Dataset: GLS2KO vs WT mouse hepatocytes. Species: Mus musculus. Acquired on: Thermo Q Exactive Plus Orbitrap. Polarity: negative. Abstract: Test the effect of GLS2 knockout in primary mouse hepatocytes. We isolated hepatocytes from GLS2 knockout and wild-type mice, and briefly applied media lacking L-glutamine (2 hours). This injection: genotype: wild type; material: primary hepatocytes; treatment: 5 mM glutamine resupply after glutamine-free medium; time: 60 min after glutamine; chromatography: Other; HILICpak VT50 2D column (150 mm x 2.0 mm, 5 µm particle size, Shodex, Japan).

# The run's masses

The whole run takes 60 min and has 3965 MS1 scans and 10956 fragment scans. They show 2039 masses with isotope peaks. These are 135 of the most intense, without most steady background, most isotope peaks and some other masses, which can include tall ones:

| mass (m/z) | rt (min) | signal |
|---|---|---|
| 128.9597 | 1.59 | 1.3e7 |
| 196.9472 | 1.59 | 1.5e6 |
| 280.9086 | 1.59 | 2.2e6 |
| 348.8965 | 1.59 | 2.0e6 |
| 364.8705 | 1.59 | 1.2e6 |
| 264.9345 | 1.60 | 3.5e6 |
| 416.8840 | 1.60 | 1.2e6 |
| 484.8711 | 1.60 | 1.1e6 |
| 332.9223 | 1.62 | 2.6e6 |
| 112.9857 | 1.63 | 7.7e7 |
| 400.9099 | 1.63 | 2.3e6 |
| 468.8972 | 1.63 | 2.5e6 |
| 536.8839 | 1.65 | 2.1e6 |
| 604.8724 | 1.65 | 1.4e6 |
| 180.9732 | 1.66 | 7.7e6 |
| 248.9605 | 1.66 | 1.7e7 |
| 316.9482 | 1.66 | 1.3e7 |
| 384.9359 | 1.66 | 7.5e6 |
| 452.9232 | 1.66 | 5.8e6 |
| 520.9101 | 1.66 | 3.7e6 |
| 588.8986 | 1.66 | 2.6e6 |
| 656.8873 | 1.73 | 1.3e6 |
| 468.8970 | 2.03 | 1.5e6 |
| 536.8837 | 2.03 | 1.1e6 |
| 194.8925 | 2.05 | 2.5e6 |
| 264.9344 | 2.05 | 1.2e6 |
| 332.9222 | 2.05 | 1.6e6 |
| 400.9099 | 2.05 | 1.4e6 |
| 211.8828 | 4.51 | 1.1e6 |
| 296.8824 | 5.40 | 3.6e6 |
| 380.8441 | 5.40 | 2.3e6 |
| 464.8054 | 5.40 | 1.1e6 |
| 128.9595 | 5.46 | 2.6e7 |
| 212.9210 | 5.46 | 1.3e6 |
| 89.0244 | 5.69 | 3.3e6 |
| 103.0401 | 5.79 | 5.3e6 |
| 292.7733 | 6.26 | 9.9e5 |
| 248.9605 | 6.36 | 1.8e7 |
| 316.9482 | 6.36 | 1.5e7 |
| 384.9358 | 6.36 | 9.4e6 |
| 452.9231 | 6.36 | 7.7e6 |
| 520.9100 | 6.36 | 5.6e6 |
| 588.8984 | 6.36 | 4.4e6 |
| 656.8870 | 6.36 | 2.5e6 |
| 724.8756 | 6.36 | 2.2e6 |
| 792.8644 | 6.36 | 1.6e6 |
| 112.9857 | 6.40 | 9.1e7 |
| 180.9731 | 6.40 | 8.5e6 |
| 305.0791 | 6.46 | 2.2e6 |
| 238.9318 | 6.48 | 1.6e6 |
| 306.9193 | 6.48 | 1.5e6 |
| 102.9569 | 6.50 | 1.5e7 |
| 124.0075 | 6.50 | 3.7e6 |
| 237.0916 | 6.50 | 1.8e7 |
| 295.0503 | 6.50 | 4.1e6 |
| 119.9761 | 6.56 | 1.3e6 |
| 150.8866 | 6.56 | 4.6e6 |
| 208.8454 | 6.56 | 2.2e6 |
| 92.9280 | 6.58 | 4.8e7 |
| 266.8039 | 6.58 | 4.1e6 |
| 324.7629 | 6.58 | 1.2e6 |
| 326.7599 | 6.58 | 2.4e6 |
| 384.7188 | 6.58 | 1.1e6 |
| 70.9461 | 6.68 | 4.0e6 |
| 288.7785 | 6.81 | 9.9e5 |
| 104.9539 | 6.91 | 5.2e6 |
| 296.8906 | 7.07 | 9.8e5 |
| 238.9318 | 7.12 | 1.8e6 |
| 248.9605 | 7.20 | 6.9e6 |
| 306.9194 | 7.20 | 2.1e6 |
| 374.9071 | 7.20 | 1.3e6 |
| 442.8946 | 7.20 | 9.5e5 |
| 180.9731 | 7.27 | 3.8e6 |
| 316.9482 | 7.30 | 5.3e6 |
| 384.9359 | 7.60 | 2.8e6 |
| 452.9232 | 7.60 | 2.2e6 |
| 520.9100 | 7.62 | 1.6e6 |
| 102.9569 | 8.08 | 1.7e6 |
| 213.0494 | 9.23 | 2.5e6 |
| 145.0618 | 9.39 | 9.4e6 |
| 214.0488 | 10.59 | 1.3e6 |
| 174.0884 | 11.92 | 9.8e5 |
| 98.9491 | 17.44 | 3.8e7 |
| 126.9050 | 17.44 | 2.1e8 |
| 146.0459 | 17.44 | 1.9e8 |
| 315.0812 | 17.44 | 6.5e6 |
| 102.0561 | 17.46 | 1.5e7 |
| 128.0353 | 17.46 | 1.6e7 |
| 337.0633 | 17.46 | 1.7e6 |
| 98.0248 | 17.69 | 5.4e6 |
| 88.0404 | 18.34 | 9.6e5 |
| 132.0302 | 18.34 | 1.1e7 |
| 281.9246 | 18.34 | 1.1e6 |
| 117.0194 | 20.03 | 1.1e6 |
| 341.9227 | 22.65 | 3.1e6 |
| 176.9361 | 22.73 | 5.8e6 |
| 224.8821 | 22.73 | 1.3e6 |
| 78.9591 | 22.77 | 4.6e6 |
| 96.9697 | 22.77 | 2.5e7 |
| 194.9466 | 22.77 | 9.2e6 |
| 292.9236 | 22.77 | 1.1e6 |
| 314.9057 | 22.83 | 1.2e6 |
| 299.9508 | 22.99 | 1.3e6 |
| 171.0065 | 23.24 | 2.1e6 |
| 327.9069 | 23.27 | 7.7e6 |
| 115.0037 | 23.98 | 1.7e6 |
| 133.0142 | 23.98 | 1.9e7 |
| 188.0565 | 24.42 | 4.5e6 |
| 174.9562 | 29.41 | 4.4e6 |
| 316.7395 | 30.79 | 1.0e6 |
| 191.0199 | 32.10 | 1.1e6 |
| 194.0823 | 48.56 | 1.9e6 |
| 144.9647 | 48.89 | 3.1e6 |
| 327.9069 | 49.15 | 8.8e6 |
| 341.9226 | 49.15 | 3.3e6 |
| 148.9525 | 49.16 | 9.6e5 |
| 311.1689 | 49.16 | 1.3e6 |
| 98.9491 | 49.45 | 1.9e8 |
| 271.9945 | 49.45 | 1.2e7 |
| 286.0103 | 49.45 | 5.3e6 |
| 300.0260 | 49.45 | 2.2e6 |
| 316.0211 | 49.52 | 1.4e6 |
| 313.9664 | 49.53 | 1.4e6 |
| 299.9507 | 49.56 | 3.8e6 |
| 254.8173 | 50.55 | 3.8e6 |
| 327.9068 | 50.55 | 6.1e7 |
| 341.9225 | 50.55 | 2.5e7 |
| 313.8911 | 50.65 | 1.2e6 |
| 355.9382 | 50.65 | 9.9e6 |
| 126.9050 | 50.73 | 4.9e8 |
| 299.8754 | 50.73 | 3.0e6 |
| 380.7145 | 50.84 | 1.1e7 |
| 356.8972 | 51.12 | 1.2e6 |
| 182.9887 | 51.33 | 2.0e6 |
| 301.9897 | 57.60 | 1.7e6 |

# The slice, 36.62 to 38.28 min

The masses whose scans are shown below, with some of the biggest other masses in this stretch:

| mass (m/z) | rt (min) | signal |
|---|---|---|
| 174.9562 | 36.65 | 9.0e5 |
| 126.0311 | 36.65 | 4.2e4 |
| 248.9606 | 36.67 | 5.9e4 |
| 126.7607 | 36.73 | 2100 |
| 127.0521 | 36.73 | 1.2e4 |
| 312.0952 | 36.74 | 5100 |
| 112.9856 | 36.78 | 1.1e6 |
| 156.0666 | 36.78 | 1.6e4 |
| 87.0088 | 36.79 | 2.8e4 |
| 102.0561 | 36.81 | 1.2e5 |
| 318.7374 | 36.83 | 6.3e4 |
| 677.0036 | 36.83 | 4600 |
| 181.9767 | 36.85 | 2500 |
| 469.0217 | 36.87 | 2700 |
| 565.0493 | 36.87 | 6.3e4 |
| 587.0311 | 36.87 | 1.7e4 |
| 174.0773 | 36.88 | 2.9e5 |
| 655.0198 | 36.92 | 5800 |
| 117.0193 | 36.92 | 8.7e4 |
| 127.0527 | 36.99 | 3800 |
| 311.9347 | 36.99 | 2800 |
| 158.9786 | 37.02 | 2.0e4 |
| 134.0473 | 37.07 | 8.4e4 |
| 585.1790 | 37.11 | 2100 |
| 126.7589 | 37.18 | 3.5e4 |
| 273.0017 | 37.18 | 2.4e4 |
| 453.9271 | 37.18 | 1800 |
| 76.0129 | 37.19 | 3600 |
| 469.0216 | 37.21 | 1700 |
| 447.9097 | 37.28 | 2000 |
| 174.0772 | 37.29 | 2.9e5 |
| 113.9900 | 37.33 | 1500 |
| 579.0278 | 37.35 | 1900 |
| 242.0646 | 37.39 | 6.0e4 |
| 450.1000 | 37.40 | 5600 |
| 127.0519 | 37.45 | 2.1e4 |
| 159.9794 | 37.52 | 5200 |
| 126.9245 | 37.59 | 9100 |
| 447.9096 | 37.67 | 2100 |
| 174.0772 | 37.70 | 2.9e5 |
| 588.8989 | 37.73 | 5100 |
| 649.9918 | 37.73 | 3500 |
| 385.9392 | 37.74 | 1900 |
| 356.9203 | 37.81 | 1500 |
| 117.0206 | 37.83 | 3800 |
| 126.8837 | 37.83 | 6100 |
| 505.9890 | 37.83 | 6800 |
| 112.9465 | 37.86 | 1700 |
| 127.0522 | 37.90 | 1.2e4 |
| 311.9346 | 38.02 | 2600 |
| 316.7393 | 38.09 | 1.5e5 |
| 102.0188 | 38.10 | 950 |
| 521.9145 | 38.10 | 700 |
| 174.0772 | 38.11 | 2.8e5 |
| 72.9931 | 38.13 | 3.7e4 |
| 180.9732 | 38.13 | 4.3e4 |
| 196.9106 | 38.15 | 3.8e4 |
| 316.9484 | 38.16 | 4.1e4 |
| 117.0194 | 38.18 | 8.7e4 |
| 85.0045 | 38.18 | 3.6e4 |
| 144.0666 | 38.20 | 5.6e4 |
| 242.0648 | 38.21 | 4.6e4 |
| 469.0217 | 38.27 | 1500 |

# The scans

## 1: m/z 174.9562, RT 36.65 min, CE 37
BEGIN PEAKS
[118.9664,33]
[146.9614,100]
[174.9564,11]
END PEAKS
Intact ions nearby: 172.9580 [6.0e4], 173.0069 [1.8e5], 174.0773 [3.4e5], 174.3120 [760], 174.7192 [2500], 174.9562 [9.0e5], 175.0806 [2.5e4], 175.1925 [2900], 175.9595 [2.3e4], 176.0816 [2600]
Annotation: Likely inorganic or metal-containing ion.

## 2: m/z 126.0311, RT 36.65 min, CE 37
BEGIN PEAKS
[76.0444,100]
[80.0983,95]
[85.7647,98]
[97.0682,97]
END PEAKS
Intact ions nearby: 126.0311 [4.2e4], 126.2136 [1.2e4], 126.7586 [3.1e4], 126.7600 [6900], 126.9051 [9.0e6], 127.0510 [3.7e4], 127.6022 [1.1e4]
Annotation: Best ion formula, uncertain: C4H4N3O2-. Some main peaks are unassigned, so the spectrum may be mixed.

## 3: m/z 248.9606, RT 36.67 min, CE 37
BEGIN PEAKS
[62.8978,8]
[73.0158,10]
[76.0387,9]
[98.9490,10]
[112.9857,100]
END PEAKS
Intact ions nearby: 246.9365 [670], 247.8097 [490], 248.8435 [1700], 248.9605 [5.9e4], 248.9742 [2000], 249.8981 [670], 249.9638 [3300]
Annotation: Likely inorganic or metal-containing ion.

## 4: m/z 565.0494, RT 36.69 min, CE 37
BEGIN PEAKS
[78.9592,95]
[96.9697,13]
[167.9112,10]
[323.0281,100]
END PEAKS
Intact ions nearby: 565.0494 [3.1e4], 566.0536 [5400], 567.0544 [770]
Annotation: [M-H]- of C15H24N2O17P2; probably Uridine diphosphate glucose, O=c1nc(O)ccn1C1OC(COP(=O)(O)OP(=O)(O)OC2OC(CO)C(O)C(O)C2O)C(O)C1O or a near isomer. Class: Pyrimidine nucleotides.
Peak assignments: 323.0281 = C9H12N2O9P-; 96.9697 = H2O4P-; 78.9592 = O3P-

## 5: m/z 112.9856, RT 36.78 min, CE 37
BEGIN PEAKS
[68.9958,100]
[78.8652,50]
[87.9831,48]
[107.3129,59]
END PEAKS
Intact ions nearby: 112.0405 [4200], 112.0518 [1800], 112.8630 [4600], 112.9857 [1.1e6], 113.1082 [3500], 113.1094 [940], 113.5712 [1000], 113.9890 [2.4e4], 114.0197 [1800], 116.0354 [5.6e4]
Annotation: Ion formula C2F3O2-; adduct and structure open. This scan alone may not settle the call. Some main peaks are unassigned, so the spectrum may be mixed.

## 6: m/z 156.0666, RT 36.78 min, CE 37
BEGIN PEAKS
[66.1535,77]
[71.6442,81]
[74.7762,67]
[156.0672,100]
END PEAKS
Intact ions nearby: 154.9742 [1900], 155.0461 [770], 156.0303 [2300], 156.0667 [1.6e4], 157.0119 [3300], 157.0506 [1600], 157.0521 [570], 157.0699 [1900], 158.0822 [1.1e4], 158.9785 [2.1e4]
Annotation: Ion formula C7H10NO3-; adduct and structure open. Another ion of the same compound would help confirm this. Some main peaks are unassigned, so the spectrum may be mixed.

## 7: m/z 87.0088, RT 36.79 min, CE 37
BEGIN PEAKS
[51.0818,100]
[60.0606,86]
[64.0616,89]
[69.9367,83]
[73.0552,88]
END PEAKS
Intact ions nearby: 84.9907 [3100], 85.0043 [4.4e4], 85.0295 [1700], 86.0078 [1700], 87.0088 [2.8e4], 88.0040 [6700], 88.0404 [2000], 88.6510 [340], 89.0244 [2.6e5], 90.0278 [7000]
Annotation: Best ion formula, uncertain: C3H3O3-. Some main peaks are unassigned, so the spectrum may be mixed.

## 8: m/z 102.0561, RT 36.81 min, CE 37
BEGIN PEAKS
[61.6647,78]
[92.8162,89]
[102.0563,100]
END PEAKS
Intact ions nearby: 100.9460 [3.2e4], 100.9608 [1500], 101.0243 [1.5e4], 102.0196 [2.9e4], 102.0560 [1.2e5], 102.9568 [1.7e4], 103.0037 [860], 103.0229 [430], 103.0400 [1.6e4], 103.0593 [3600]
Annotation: Best ion formula, uncertain: C4H8NO2-. May be an in-source fragment. Some main peaks are unassigned, so the spectrum may be mixed.

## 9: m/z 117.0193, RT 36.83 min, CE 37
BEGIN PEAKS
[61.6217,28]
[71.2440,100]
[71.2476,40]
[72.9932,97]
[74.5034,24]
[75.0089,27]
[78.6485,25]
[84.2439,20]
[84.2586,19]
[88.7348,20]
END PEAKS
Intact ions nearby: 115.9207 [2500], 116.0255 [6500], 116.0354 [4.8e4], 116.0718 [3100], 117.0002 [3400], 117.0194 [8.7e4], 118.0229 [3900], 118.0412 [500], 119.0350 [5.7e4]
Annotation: Likely formula C4H6O4 ([M-H]-, ion C4H5O4-). Some main peaks are unassigned, so the spectrum may be mixed.

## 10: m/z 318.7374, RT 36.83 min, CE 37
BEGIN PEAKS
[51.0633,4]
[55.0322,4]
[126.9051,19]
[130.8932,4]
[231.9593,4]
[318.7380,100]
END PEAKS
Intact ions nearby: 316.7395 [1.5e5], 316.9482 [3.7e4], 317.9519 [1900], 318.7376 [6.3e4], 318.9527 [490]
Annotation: Likely inorganic or metal-containing ion.

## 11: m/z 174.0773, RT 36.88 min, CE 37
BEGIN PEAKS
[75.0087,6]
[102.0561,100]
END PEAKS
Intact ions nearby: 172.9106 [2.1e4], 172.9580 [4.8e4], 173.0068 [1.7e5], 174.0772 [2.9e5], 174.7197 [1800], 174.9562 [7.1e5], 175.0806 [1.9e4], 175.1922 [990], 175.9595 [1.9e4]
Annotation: Likely formula C7H13NO4 ([M-H]-, ion C7H12NO4-). Class: Carboxylic acids and derivatives.
Peak assignments: 102.0561 = C4H8NO2- (C3H4O2 lost); 75.0087 = C2H3O3- (C5H9NO lost)

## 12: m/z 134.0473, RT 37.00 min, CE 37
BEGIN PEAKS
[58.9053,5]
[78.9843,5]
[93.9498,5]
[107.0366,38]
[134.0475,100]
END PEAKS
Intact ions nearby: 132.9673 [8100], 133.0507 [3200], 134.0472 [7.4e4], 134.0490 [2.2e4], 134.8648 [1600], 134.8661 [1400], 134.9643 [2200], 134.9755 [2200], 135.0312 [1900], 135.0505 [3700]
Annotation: Likely formula C5H5N5 ([M-H]-, ion C5H4N5-).
Peak assignments: 134.0475 = C5H4N5- (precursor); 107.0366 = C4H3N4- (HCN lost)
Ranked candidates for C5H5N5 [M-H]-: Adenine, Nc1nc[nH]c2ncnc1-2, p=48%; 1H-Pyrazolo[3,4-d]pyrimidin-4-amine, Nc1ncnc2[nH]ncc12, p=3%; something else, p=49%

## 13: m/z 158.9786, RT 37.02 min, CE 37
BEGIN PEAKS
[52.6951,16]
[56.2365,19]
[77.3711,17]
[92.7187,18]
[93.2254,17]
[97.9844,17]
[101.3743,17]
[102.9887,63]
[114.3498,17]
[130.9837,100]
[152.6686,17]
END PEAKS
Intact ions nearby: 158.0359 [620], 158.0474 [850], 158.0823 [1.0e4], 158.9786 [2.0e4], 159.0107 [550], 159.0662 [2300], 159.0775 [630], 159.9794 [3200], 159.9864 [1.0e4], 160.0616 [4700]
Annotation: Reads as magnesium adduct ion (MgC3H3O6-). This scan alone may not settle the call.

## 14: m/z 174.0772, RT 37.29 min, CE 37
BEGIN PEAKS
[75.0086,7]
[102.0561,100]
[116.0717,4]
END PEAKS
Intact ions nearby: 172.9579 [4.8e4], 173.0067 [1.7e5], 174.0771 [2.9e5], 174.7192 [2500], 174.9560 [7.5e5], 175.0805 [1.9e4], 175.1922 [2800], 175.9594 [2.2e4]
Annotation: Ion formula C7H12NO4-; adduct and structure open. Class: Carboxylic acids and derivatives.
Peak assignments: 116.0717 = C5H10NO2- (C2H2O2 lost); 102.0561 = C4H8NO2- (C3H4O2 lost); 75.0086 = C2H3O3- (C5H9NO lost)

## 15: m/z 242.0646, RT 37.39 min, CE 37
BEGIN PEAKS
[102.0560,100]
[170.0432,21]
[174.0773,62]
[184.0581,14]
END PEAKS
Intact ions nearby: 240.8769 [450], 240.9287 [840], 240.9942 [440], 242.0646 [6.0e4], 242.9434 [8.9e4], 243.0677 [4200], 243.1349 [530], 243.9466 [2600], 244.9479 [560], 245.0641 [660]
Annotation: Likely formula C7H13NO4 ([M-H+HCOONa]-, ion C8H13NNaO6-). Class: Carboxylic acids and derivatives. Another ion of the same compound would help confirm this.
Peak assignments: 174.0773 = C7H12NO4- (CHNaO2 lost); 170.0432 = C5H9NNaO4- (C3H4O2 lost); 102.0560 = C4H8NO2-

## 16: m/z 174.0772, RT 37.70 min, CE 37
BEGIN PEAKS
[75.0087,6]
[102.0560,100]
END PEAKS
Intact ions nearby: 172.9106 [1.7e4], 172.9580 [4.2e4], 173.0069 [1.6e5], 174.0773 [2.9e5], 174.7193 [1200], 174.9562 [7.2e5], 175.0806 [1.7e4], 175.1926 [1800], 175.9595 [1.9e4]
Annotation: Likely formula C7H13NO4 ([M-H]-, ion C7H12NO4-). Class: Carboxylic acids and derivatives.
Peak assignments: 102.0560 = C4H8NO2- (C3H4O2 lost); 75.0087 = C2H3O3- (C5H9NO lost)

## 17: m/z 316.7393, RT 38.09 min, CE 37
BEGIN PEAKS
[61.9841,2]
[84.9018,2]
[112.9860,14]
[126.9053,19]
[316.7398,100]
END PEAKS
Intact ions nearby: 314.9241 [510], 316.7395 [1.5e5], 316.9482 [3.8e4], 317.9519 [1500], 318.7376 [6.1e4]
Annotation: Likely inorganic or metal-containing ion.

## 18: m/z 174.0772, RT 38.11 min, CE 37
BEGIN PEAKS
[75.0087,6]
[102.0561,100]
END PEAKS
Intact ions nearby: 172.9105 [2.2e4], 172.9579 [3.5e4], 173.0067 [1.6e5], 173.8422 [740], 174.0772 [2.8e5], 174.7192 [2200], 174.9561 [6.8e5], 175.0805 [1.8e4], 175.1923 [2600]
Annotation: Likely formula C7H13NO4 ([M-H]-, ion C7H12NO4-). Class: Carboxylic acids and derivatives.
Peak assignments: 102.0561 = C4H8NO2- (C3H4O2 lost); 75.0087 = C2H3O3- (C5H9NO lost)

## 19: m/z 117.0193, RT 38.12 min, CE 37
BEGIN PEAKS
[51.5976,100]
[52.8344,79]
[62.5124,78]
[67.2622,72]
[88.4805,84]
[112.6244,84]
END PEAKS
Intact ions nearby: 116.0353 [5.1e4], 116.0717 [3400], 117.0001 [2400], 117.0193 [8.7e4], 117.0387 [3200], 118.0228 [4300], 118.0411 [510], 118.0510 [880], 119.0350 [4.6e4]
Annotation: Ion formula C4H5O4-; adduct and structure open. This scan alone may not settle the call. Some main peaks are unassigned, so the spectrum may be mixed.

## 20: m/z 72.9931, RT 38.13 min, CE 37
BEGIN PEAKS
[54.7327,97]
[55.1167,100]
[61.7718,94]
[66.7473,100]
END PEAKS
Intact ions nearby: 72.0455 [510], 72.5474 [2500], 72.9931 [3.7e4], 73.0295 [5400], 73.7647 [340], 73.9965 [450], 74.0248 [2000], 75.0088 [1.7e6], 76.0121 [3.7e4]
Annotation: Best ion formula, uncertain: C2HO3-. Another ion of the same compound would help confirm this. Some main peaks are unassigned, so the spectrum may be mixed.

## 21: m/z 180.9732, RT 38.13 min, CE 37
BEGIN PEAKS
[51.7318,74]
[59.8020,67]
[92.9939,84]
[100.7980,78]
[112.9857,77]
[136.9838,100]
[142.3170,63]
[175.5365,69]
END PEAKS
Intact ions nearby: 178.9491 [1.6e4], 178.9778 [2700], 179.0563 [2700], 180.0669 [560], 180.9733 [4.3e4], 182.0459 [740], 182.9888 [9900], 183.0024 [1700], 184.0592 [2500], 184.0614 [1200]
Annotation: Likely inorganic or metal-containing ion.

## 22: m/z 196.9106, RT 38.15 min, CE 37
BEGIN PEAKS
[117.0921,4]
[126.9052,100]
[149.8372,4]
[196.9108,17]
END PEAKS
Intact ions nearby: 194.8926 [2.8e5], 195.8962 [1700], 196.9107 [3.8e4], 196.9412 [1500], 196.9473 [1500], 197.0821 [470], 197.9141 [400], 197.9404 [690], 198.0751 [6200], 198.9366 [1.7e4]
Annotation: Likely inorganic or metal-containing ion.

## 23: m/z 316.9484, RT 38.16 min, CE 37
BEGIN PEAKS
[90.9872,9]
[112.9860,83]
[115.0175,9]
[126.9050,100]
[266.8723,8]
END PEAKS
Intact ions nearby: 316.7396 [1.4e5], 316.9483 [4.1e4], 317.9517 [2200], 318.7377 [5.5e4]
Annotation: Likely inorganic or metal-containing ion. The spectrum may be mixed.

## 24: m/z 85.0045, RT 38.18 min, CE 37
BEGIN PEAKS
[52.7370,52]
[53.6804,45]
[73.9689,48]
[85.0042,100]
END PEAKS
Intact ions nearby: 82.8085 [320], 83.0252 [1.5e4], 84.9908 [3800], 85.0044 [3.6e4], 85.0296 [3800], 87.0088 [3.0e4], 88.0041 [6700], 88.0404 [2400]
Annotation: Ion formula C2HN2O2-; adduct and structure open. This scan alone may not settle the call. Some main peaks are unassigned, so the spectrum may be mixed.

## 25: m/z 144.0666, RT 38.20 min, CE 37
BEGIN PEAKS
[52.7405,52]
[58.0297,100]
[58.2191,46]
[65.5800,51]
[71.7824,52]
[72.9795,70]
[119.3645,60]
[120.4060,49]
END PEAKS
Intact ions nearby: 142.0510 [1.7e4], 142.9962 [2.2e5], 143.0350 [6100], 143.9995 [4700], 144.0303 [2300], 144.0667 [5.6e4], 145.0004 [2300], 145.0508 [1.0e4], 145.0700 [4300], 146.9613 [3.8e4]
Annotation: Ion formula C6H10NO3-; adduct and structure open. This scan alone may not settle the call. Some main peaks are unassigned, so the spectrum may be mixed.

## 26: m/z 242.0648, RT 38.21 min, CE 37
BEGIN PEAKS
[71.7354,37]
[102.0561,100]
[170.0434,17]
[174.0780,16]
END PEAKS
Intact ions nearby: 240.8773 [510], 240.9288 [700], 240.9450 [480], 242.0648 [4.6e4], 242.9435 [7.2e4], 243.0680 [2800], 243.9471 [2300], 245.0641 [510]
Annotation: Likely formula C7H13NO4 ([M-H+HCOONa]-, ion C8H13NNaO6-). Class: Carboxylic acids and derivatives. Another ion of the same compound would help confirm this.
Peak assignments: 174.0780 = C7H12NO4- (CHNaO2 lost); 170.0434 = C5H9NNaO4- (C3H4O2 lost); 102.0561 = C4H8NO2-

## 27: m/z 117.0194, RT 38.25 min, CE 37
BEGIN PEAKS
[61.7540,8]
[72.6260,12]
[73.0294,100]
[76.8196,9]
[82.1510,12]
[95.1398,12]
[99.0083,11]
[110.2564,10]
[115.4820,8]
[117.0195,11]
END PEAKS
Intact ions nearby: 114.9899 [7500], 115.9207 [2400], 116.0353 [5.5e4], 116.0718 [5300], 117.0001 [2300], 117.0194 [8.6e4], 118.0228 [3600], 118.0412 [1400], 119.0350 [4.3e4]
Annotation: Likely formula C4H6O4 ([M-H]-, ion C4H5O4-).
Peak assignments: 117.0195 = C4H5O4- (precursor); 99.0083 = C4H3O3- (H2O lost); 73.0294 = C3H5O2- (CO2 lost)
Ranked candidates for C4H6O4 [M-H]-: Succinic acid, O=C(O)CCC(=O)O, p=36%; something else, p=64%

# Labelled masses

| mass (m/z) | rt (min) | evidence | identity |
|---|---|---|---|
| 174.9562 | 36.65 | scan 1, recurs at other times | probably an inorganic or metal-containing ion (perhaps background, or a peak's tail) |
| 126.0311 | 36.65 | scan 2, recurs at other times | tentatively C4H4N3O2- (the spectrum may be mixed) (perhaps background, or a peak's tail) |
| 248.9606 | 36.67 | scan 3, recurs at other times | probably an inorganic or metal-containing ion (perhaps background, or a peak's tail) |
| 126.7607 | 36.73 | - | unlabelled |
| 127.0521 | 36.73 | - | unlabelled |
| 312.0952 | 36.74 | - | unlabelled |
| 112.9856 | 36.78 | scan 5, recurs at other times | probably C2F3O2- (the spectrum may be mixed) (perhaps background, or a peak's tail) |
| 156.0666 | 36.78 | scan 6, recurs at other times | probably C7H10NO3- (the spectrum may be mixed) (perhaps background, or a peak's tail) |
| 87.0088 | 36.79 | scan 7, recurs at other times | tentatively C3H3O3- (the spectrum may be mixed) (perhaps background, or a peak's tail) |
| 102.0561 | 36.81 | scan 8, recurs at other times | tentatively C4H8NO2- (the spectrum may be mixed) (perhaps background, or a peak's tail) |
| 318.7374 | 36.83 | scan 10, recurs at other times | probably an inorganic or metal-containing ion (perhaps background, or a peak's tail) |
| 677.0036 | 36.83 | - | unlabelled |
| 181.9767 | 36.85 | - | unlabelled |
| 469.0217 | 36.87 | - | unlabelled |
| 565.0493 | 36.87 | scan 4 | likely Uridine diphosphate glucose or an isomer, C15H24N2O17P2 [M-H]- |
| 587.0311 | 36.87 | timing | probably [M+Na-2H]- of the molecule that gives 565.0493 (likely Uridine diphosphate glucose or an isomer) |
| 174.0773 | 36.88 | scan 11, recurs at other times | probably C7H13NO4 [M-H]- (perhaps background, or a peak's tail) |
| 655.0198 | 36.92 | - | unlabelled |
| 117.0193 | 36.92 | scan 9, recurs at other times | probably C4H6O4 [M-H]- (the spectrum may be mixed) (perhaps background, or a peak's tail) |
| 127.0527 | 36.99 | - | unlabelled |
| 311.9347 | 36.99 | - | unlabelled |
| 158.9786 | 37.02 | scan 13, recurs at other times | probably a magnesium adduct ion (perhaps background, or a peak's tail) |
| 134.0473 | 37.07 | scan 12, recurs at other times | probably C5H5N5 [M-H]- (perhaps background, or a peak's tail) |
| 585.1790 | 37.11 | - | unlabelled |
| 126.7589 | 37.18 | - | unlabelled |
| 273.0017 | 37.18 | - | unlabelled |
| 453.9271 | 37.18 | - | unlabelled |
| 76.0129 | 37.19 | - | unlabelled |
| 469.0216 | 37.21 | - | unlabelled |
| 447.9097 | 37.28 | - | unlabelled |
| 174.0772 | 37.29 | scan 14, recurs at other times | C7H12NO4- (perhaps background, or a peak's tail) |
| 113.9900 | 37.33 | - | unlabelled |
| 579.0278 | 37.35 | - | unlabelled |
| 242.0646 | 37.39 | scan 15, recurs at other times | probably C7H13NO4 [M-H+HCOONa]- (perhaps background, or a peak's tail) |
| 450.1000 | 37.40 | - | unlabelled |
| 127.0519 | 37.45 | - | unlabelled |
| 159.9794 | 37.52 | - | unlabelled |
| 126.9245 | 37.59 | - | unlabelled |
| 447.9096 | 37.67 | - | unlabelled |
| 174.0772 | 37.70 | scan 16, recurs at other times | probably C7H13NO4 [M-H]- (perhaps background, or a peak's tail) |
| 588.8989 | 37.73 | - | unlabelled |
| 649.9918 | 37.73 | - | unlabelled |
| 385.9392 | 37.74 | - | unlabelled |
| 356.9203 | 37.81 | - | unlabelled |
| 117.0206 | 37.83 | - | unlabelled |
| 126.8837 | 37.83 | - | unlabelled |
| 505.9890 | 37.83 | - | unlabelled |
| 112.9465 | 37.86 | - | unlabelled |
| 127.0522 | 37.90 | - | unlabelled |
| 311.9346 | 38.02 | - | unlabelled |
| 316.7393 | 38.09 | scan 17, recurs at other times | probably an inorganic or metal-containing ion (perhaps background, or a peak's tail) |
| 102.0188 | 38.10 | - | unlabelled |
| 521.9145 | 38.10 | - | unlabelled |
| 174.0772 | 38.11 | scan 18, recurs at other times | probably C7H13NO4 [M-H]- (perhaps background, or a peak's tail) |
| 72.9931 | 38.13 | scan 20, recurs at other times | tentatively C2HO3- (the spectrum may be mixed) (perhaps background, or a peak's tail) |
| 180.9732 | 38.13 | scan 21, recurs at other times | probably an inorganic or metal-containing ion (perhaps background, or a peak's tail) |
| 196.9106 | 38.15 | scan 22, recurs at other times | probably an inorganic or metal-containing ion (perhaps background, or a peak's tail) |
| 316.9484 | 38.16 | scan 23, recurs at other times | probably an inorganic or metal-containing ion (perhaps background, or a peak's tail) |
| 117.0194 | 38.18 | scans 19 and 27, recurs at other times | probably C4H6O4 [M-H]- (perhaps background, or a peak's tail) |
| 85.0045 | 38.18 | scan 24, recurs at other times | probably C2HN2O2- (the spectrum may be mixed) (perhaps background, or a peak's tail) |
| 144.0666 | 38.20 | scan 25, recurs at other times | probably C6H10NO3- (the spectrum may be mixed) (perhaps background, or a peak's tail) |
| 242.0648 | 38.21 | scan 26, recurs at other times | probably C7H13NO4 [M-H+HCOONa]- (perhaps background, or a peak's tail) |
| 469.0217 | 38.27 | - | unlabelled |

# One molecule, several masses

- At 36.87 min, 2 masses probably come from one molecule, likely Uridine diphosphate glucose or an isomer (C15H24N2O17P2): 565.0493 [M-H]- and 587.0311 [M+Na-2H]-.